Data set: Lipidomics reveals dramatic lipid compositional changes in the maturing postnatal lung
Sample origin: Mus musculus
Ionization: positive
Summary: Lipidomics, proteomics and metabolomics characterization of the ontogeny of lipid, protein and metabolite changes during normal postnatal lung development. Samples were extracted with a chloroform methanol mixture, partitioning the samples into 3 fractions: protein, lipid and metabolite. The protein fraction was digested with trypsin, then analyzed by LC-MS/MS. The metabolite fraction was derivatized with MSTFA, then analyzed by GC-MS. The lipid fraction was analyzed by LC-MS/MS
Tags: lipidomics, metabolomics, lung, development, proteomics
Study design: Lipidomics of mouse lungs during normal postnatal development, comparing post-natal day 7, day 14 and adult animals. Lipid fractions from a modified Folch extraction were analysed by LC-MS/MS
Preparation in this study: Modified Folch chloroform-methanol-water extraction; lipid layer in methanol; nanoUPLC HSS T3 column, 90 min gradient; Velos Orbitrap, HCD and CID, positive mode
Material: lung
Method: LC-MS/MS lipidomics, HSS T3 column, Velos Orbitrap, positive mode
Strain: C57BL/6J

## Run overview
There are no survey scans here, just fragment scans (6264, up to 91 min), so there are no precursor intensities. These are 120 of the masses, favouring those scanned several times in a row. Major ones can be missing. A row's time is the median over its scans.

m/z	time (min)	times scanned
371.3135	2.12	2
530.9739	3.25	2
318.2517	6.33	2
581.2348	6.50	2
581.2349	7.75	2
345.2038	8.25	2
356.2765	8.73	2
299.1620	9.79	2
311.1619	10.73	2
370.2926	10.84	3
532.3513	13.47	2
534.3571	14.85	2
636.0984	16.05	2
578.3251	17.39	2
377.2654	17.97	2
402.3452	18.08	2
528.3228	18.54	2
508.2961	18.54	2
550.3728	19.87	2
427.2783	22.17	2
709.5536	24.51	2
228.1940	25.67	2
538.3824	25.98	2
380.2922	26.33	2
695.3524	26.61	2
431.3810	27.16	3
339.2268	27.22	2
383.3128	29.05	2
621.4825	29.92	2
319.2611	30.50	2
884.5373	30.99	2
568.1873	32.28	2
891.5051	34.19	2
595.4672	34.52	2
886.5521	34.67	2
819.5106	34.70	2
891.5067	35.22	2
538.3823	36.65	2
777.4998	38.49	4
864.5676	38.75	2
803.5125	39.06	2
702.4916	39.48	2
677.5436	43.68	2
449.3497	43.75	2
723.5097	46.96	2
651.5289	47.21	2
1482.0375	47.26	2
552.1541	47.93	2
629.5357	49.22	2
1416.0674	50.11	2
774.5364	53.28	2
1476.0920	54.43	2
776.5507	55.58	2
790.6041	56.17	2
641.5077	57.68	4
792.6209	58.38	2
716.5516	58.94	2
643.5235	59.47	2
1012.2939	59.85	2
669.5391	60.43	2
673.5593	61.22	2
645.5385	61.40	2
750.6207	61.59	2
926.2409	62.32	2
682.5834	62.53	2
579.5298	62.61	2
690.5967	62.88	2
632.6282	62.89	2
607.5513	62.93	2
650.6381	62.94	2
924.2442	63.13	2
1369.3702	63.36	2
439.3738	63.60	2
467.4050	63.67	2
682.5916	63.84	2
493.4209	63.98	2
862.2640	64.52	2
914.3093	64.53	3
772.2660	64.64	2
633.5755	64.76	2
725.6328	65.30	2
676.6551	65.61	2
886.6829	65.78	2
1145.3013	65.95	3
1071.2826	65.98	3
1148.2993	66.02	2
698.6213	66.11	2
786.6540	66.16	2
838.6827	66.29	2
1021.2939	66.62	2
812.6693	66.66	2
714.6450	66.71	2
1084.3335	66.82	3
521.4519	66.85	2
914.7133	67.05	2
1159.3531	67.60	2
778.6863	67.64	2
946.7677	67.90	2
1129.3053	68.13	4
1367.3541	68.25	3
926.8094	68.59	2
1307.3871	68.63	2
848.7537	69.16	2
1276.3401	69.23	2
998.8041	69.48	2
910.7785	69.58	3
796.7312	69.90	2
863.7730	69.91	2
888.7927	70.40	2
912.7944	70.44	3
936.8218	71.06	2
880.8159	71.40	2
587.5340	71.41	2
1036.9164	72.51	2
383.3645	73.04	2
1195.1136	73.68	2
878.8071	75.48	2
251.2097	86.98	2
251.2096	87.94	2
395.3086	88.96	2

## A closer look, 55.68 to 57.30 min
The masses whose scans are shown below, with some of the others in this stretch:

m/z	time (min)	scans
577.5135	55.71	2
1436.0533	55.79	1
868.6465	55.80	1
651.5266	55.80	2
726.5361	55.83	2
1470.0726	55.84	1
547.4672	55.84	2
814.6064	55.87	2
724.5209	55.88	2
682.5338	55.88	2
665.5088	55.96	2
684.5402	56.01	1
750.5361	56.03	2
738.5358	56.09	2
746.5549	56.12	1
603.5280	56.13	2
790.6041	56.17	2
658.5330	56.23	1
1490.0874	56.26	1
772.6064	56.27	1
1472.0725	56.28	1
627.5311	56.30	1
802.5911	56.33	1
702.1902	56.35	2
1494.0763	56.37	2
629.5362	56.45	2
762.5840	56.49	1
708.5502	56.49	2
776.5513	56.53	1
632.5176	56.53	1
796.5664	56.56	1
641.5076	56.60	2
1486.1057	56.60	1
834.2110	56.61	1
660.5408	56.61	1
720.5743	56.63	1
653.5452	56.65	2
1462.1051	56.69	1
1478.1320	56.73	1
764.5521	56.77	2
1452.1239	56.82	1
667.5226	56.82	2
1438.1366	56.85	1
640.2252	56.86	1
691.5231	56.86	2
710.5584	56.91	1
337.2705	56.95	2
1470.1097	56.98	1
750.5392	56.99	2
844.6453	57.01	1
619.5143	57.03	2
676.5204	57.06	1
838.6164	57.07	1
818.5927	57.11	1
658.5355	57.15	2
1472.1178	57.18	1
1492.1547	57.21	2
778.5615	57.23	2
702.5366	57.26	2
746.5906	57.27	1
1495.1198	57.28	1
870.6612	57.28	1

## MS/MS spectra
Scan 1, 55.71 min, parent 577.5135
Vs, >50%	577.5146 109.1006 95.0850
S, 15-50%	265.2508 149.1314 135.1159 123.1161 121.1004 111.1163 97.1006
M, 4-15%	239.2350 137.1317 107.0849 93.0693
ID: The ion is C37H69O4+. Estimated probability 1.00. Likely class: Glycerolipids.
Peaks:
- 93.0693 = C7H9+
- 95.0850 = C7H11+
- 97.1006 = C7H13+
- 107.0849 = C8H11+
- 109.1006 = C8H13+
- 111.1163 = C8H15+
- 121.1004 = C9H13+
- 123.1161 = C9H15+
- 135.1159 = C10H15+
- 137.1317 = C10H17+
- 149.1314 = C11H17+
- 239.2350 = C16H31O+
- 265.2508 = C18H33O+
- 577.5146 = C37H69O4+ precursor

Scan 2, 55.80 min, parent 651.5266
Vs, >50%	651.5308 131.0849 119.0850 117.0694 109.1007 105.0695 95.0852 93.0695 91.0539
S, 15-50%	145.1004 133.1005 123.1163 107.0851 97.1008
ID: C43H71O4+; most likely C43H72O5 as [M+H-H2O]+. No structure assigned. Estimated probability 0.95. Likely class: Glycerolipids.
Peaks:
- 91.0539 = C7H7+
- 93.0695 = C7H9+
- 95.0852 = C7H11+
- 97.1008 = C7H13+
- 105.0695 = C8H9+
- 107.0851 = C8H11+
- 109.1007 = C8H13+
- 117.0694 = C9H9+
- 119.0850 = C9H11+
- 123.1163 = C9H15+
- 131.0849 = C10H11+
- 133.1005 = C10H13+
- 145.1004 = C11H13+
- 651.5308 = C43H71O4+ precursor

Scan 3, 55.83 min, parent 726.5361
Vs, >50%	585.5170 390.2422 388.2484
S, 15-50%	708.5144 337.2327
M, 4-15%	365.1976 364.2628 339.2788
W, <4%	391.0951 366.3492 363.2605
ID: Tentative composition C41H77NO7P+.

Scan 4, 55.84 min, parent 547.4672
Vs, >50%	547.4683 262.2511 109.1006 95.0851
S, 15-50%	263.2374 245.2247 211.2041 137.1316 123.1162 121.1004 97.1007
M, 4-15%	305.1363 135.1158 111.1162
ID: Small ions: 137.1316 C10H17+, 135.1158 C10H15+, 123.1162 C9H15+, 121.1004 C9H13+, 111.1162 C8H15+, 109.1006 C8H13+, 97.1007 C7H13+, 95.0851 C7H11+.

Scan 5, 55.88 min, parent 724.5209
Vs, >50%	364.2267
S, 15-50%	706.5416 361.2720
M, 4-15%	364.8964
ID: Tentative composition C41H75NO7P+.

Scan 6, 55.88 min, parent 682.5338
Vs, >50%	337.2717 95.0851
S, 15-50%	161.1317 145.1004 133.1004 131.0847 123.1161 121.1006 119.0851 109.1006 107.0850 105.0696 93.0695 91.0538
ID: Tentative composition C43H72NO5+.
Peaks:
- 91.0538 = C7H7+
- 93.0695 = C7H9+
- 95.0851 = C7H11+
- 105.0696 = C8H9+
- 107.0850 = C8H11+
- 109.1006 = C8H13+
- 119.0851 = C9H11+
- 121.1006 = C9H13+
- 123.1161 = C9H15+
- 131.0847 = C10H11+
- 133.1004 = C10H13+
- 145.1004 = C11H13+
- 161.1317 = C12H17+
- 337.2717 = C21H37O3+

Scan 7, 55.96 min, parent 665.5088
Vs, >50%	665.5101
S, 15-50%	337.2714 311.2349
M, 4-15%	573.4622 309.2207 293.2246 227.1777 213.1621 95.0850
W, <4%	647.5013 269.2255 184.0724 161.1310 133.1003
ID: Tentative composition C43H69O5+.
Peaks:
- 95.0850 = C7H11+
- 133.1003 = C10H13+
- 161.1310 = C12H17+
- 213.1621 = C16H21+
- 227.1777 = C17H23+
- 269.2255 = C20H29+
- 293.2246 = C22H29+
- 309.2207 = C22H29O+
- 311.2349 = C22H31O+
- 337.2714 = C21H37O3+
- 573.4622 = C40H61O2+
- 647.5013 = C43H67O4+
- 665.5101 = C43H69O5+ precursor

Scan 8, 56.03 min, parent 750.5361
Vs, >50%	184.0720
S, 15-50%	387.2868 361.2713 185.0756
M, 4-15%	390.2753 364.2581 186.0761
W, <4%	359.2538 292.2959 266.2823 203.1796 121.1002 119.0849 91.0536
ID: The ion is C43H77NO7P+. Estimated probability 0.95. Likely class: Glycerophospholipids.
Peaks:
- 184.0720 = C5H15NO4P+
- 361.2713 = C23H37O3+
- 364.2581 = C18H39NO4P+
- 387.2868 = C25H39O3+

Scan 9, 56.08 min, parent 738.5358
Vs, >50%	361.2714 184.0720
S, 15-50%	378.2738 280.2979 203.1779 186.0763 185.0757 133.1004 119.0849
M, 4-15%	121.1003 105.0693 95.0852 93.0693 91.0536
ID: [M+H]+ of PC O-34:5, C42H76NO7P (rule-based lipid annotation).
Peaks:
- 91.0536 = C7H7+
- 93.0693 = C7H9+
- 95.0852 = C7H11+
- 105.0693 = C8H9+
- 119.0849 = C9H11+
- 121.1003 = C9H13+
- 133.1004 = C10H13+
- 184.0720 = C5H15NO4P+
- 203.1779 = C15H23+
- 280.2979 = C19H38N+
- 361.2714 = C23H37O3+
- 378.2738 = C19H41NO4P+

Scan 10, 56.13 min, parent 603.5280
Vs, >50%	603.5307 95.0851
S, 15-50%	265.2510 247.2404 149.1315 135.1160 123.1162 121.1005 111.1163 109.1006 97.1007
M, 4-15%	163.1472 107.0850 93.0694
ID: C39H71O4+; most likely C39H72O5 as [M+H-H2O]+. No structure assigned. Estimated probability 0.96. Likely class: Glycerolipids.
Peaks:
- 93.0694 = C7H9+
- 95.0851 = C7H11+
- 97.1007 = C7H13+
- 107.0850 = C8H11+
- 109.1006 = C8H13+
- 111.1163 = C8H15+
- 121.1005 = C9H13+
- 123.1162 = C9H15+
- 135.1160 = C10H15+
- 149.1315 = C11H17+
- 163.1472 = C12H19+
- 247.2404 = C18H31+
- 265.2510 = C18H33O+
- 603.5307 = C39H71O4+ precursor

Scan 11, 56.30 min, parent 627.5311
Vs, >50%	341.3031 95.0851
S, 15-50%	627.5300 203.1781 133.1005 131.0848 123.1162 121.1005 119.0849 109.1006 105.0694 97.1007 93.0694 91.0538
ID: C41H71O4+; most likely C41H72O5 as [M+H-H2O]+. No structure assigned. Estimated probability 0.95. Likely class: Glycerolipids.
Peaks:
- 91.0538 = C7H7+
- 93.0694 = C7H9+
- 95.0851 = C7H11+
- 97.1007 = C7H13+
- 105.0694 = C8H9+
- 109.1006 = C8H13+
- 119.0849 = C9H11+
- 121.1005 = C9H13+
- 123.1162 = C9H15+
- 131.0848 = C10H11+
- 133.1005 = C10H13+
- 203.1781 = C15H23+
- 341.3031 = C21H41O3+
- 627.5300 = C41H71O4+ precursor

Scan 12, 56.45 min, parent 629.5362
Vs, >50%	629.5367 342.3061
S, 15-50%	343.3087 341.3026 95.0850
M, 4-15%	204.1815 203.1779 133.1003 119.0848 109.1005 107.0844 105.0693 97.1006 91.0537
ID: Tentative composition C41H71O4+. Estimated probability 0.83. Likely class: Glycerolipids. What was isolated is the M+2 isotope of that ion.

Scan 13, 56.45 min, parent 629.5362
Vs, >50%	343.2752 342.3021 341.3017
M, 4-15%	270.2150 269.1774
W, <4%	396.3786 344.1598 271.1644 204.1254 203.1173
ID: Tentative composition C41H71O4+. What was isolated is the M+2 isotope of that ion.

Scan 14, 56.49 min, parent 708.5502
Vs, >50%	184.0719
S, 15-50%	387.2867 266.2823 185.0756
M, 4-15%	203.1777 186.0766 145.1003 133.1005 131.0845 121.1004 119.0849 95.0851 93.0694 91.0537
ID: Candidate ion formulas, none certain: C45H74NO5+, score 0.67. The first would be C45H70O5 as [M+NH4]+. Assuming C45H74NO5+: fragments: 387.2867 C25H39O3+, 266.2823 C18H36N+, 203.1777 C15H23+, 145.1003 C11H13+, 133.1005 C10H13+, 131.0845 C10H11+, 121.1004 C9H13+, 119.0849 C9H11+, 95.0851 C7H11+, 93.0694 C7H9+, 91.0537 C7H7+.

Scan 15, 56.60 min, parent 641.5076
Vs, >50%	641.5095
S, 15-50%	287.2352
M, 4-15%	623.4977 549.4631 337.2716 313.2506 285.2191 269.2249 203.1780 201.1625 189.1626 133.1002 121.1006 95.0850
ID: C41H69O5+; most likely C41H68O5 as [M+H]+. No structure assigned. Estimated probability 0.93.
Peaks:
- 95.0850 = C7H11+
- 121.1006 = C9H13+
- 133.1002 = C10H13+
- 189.1626 = C14H21+
- 201.1625 = C15H21+
- 203.1780 = C15H23+
- 269.2249 = C20H29+
- 285.2191 = C20H29O+
- 287.2352 = C20H31O+
- 313.2506 = C22H33O+
- 337.2716 = C21H37O3+
- 549.4631 = C38H61O2+
- 623.4977 = C41H67O4+
- 641.5095 = C41H69O5+ precursor

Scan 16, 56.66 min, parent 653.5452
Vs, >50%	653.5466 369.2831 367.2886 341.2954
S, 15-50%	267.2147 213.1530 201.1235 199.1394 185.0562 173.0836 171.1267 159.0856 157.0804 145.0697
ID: The ion is C43H73O4+. This scan alone may not settle the call. Much of the strong signal is not assigned to this ion.

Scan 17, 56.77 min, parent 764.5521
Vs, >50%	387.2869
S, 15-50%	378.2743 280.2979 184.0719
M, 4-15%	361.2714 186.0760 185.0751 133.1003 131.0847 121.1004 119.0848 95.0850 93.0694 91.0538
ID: The ion is C44H79NO7P+. Estimated probability 1.00. Likely class: Glycerophospholipids.
Peaks:
- 91.0538 = C7H7+
- 93.0694 = C7H9+
- 95.0850 = C7H11+
- 119.0848 = C9H11+
- 121.1004 = C9H13+
- 131.0847 = C10H11+
- 133.1003 = C10H13+
- 184.0719 = C5H15NO4P+
- 280.2979 = C19H38N+
- 361.2714 = C23H37O3+
- 378.2743 = C19H41NO4P+
- 387.2869 = C25H39O3+

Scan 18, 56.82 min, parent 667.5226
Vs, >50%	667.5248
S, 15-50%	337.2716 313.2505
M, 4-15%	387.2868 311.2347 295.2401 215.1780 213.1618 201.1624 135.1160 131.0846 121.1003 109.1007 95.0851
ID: C43H71O5+; most likely C43H70O5 as [M+H]+. No structure assigned. Estimated probability 0.87. Likely class: Glycerolipids.
Peaks:
- 95.0851 = C7H11+
- 109.1007 = C8H13+
- 121.1003 = C9H13+
- 131.0846 = C10H11+
- 135.1160 = C10H15+
- 201.1624 = C15H21+
- 213.1618 = C16H21+
- 215.1780 = C16H23+
- 295.2401 = C22H31+
- 311.2347 = C22H31O+
- 313.2505 = C22H33O+
- 337.2716 = C21H37O3+
- 387.2868 = C25H39O3+
- 667.5248 = C43H71O5+ precursor

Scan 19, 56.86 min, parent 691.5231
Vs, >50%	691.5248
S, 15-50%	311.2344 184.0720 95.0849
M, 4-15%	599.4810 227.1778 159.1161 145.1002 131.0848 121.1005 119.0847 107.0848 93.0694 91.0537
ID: Candidate ion formulas, none certain: C45H71O5+, score 0.53. The first would be C45H70O5 as [M+H]+. Assuming C45H71O5+: fragments: 599.4810 C42H63O2+, 311.2344 C22H31O+, 227.1778 C17H23+, 159.1161 C12H15+, 145.1002 C11H13+, 131.0848 C10H11+, 121.1005 C9H13+, 119.0847 C9H11+, 107.0848 C8H11+, 95.0849 C7H11+, 93.0694 C7H9+, 91.0537 C7H7+.

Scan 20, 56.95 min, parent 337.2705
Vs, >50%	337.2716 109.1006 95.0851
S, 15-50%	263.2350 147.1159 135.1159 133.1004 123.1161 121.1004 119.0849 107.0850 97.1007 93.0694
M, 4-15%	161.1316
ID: The ion is C21H37O3+. Estimated probability 1.00.
Peaks:
- 93.0694 = C7H9+
- 95.0851 = C7H11+
- 97.1007 = C7H13+
- 107.0850 = C8H11+
- 109.1006 = C8H13+
- 119.0849 = C9H11+
- 121.1004 = C9H13+
- 123.1161 = C9H15+
- 133.1004 = C10H13+
- 135.1159 = C10H15+
- 147.1159 = C11H15+
- 161.1316 = C12H17+
- 263.2350 = C18H31O+
- 337.2716 = C21H37O3+ precursor

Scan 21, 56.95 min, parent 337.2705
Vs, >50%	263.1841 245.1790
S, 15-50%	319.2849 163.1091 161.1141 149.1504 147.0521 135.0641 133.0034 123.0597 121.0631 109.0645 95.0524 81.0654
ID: The ion is C21H37O3+. This scan alone may not settle the call. Much of the strong signal is not assigned to this ion.

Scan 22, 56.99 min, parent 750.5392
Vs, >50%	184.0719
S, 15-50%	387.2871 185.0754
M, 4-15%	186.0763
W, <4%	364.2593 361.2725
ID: Tentative composition C43H77NO7P+. Estimated probability 0.82. Likely class: Glycerophospholipids.
Peaks:
- 184.0719 = C5H15NO4P+
- 387.2871 = C25H39O3+

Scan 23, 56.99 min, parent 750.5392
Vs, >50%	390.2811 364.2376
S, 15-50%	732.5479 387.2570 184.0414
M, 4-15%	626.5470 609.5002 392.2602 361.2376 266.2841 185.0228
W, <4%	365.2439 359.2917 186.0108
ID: Tentative composition C43H77NO7P+. This scan alone may not settle the call.

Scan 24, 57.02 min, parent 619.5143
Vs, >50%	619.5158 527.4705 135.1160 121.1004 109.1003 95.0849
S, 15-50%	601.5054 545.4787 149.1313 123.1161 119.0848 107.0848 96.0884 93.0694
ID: Precursor loses H2O to 601.5054. Small ions: 149.1313 C11H17+, 135.1160 C10H15+, 123.1161 C9H15+, 121.1004 C9H13+, 119.0848 C9H11+, 109.1003 C8H13+, 107.0848 C8H11+, 95.0849 C7H11+, 93.0694 C7H9+.

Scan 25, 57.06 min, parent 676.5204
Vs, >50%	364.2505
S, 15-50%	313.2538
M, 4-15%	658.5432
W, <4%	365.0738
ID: Tentative composition C37H75NO7P+. Estimated probability 0.64. Likely class: Glycerophospholipids.

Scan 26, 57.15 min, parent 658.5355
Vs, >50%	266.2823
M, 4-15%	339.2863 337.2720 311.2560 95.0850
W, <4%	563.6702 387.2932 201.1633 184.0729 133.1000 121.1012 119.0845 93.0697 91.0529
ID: Tentative composition C41H72NO5+. Estimated probability 0.74. Likely class: Glycerolipids.
Peaks:
- 95.0850 = C7H11+
- 266.2823 = C18H36N+
- 311.2560 = C19H35O3+
- 337.2720 = C21H37O3+
- 339.2863 = C21H39O3+

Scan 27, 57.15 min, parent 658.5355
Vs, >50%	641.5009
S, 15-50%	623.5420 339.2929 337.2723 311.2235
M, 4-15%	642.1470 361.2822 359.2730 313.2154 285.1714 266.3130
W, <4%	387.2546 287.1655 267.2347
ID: Tentative composition C41H72NO5+.

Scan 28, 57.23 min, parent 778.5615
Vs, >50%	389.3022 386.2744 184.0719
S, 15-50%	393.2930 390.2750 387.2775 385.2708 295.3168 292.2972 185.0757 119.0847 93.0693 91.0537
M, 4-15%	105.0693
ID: Small ions: 119.0847 C9H11+, 105.0693 C8H9+, 93.0693 C7H9+, 91.0537 C7H7+. Possible markers: 91.0537 (benzyl or tropylium).

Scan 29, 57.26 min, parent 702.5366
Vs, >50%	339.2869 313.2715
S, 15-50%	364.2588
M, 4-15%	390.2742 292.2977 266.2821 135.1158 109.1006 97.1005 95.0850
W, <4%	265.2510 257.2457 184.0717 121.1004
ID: The ion is C39H77NO7P+. Estimated probability 0.99. Likely class: Glycerophospholipids.
Peaks:
- 95.0850 = C7H11+
- 97.1005 = C7H13+
- 109.1006 = C8H13+
- 135.1158 = C10H15+
- 266.2821 = C18H36N+
- 292.2977 = C20H38N+
- 313.2715 = C19H37O3+
- 339.2869 = C21H39O3+
- 364.2588 = C18H39NO4P+
- 390.2742 = C20H41NO4P+

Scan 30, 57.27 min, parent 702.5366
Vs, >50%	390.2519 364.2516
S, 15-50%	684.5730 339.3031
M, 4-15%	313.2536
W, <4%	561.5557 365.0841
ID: Tentative composition C39H77NO7P+. Estimated probability 0.70. Likely class: Glycerophospholipids. This scan alone may not settle the call.
Peaks:
- 339.3031 = C25H39+

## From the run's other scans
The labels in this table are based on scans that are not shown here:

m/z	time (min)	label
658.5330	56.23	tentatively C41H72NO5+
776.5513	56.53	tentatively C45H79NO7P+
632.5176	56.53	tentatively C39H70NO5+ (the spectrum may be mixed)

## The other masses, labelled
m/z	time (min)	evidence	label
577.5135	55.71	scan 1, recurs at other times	C37H69O4+ (perhaps background, or a peak's tail)
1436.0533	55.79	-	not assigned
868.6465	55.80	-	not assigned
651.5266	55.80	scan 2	probably C43H72O5 [M+H-H2O]+
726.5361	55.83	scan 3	tentatively C41H77NO7P+
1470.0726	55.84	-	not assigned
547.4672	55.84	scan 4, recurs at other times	not assigned (perhaps background, or a peak's tail)
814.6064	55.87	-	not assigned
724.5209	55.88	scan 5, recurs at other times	tentatively C41H75NO7P+ (perhaps background, or a peak's tail)
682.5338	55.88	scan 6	tentatively C43H72NO5+
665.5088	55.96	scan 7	tentatively C43H69O5+
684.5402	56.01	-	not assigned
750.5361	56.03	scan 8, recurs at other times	C43H77NO7P+ (perhaps background, or a peak's tail)
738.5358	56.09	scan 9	PC O-34:5, C42H76NO7P [M+H]+
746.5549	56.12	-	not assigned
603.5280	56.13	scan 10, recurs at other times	probably C39H72O5 [M+H-H2O]+ (perhaps background, or a peak's tail)
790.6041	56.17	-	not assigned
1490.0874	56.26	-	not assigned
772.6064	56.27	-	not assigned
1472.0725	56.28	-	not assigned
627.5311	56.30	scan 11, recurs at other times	probably C41H72O5 [M+H-H2O]+ (perhaps background, or a peak's tail)
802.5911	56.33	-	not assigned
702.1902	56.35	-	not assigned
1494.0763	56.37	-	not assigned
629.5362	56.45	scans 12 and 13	perhaps an isotope peak of C41H71O4+
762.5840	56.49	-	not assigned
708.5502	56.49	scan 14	not assigned
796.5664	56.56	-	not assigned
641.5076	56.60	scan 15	probably C41H68O5 [M+H]+
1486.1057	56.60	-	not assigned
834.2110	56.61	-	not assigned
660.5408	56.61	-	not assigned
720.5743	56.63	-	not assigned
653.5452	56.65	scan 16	probably C43H73O4+ (the spectrum may be mixed)
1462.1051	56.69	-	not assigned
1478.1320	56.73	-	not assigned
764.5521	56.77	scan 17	C44H79NO7P+
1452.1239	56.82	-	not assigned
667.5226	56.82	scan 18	probably C43H70O5 [M+H]+
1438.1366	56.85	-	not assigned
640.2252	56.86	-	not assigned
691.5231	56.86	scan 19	not assigned
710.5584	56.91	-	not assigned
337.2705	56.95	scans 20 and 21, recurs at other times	C21H37O3+ (perhaps background, or a peak's tail)
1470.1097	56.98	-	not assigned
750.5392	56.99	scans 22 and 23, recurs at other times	tentatively C43H77NO7P+ (perhaps background, or a peak's tail)
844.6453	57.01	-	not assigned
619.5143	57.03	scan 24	not assigned
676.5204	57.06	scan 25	tentatively C37H75NO7P+
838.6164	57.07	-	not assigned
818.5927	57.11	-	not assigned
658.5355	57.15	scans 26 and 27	tentatively C41H72NO5+
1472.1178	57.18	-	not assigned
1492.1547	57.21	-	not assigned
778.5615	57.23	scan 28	not assigned
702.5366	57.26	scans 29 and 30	C39H77NO7P+
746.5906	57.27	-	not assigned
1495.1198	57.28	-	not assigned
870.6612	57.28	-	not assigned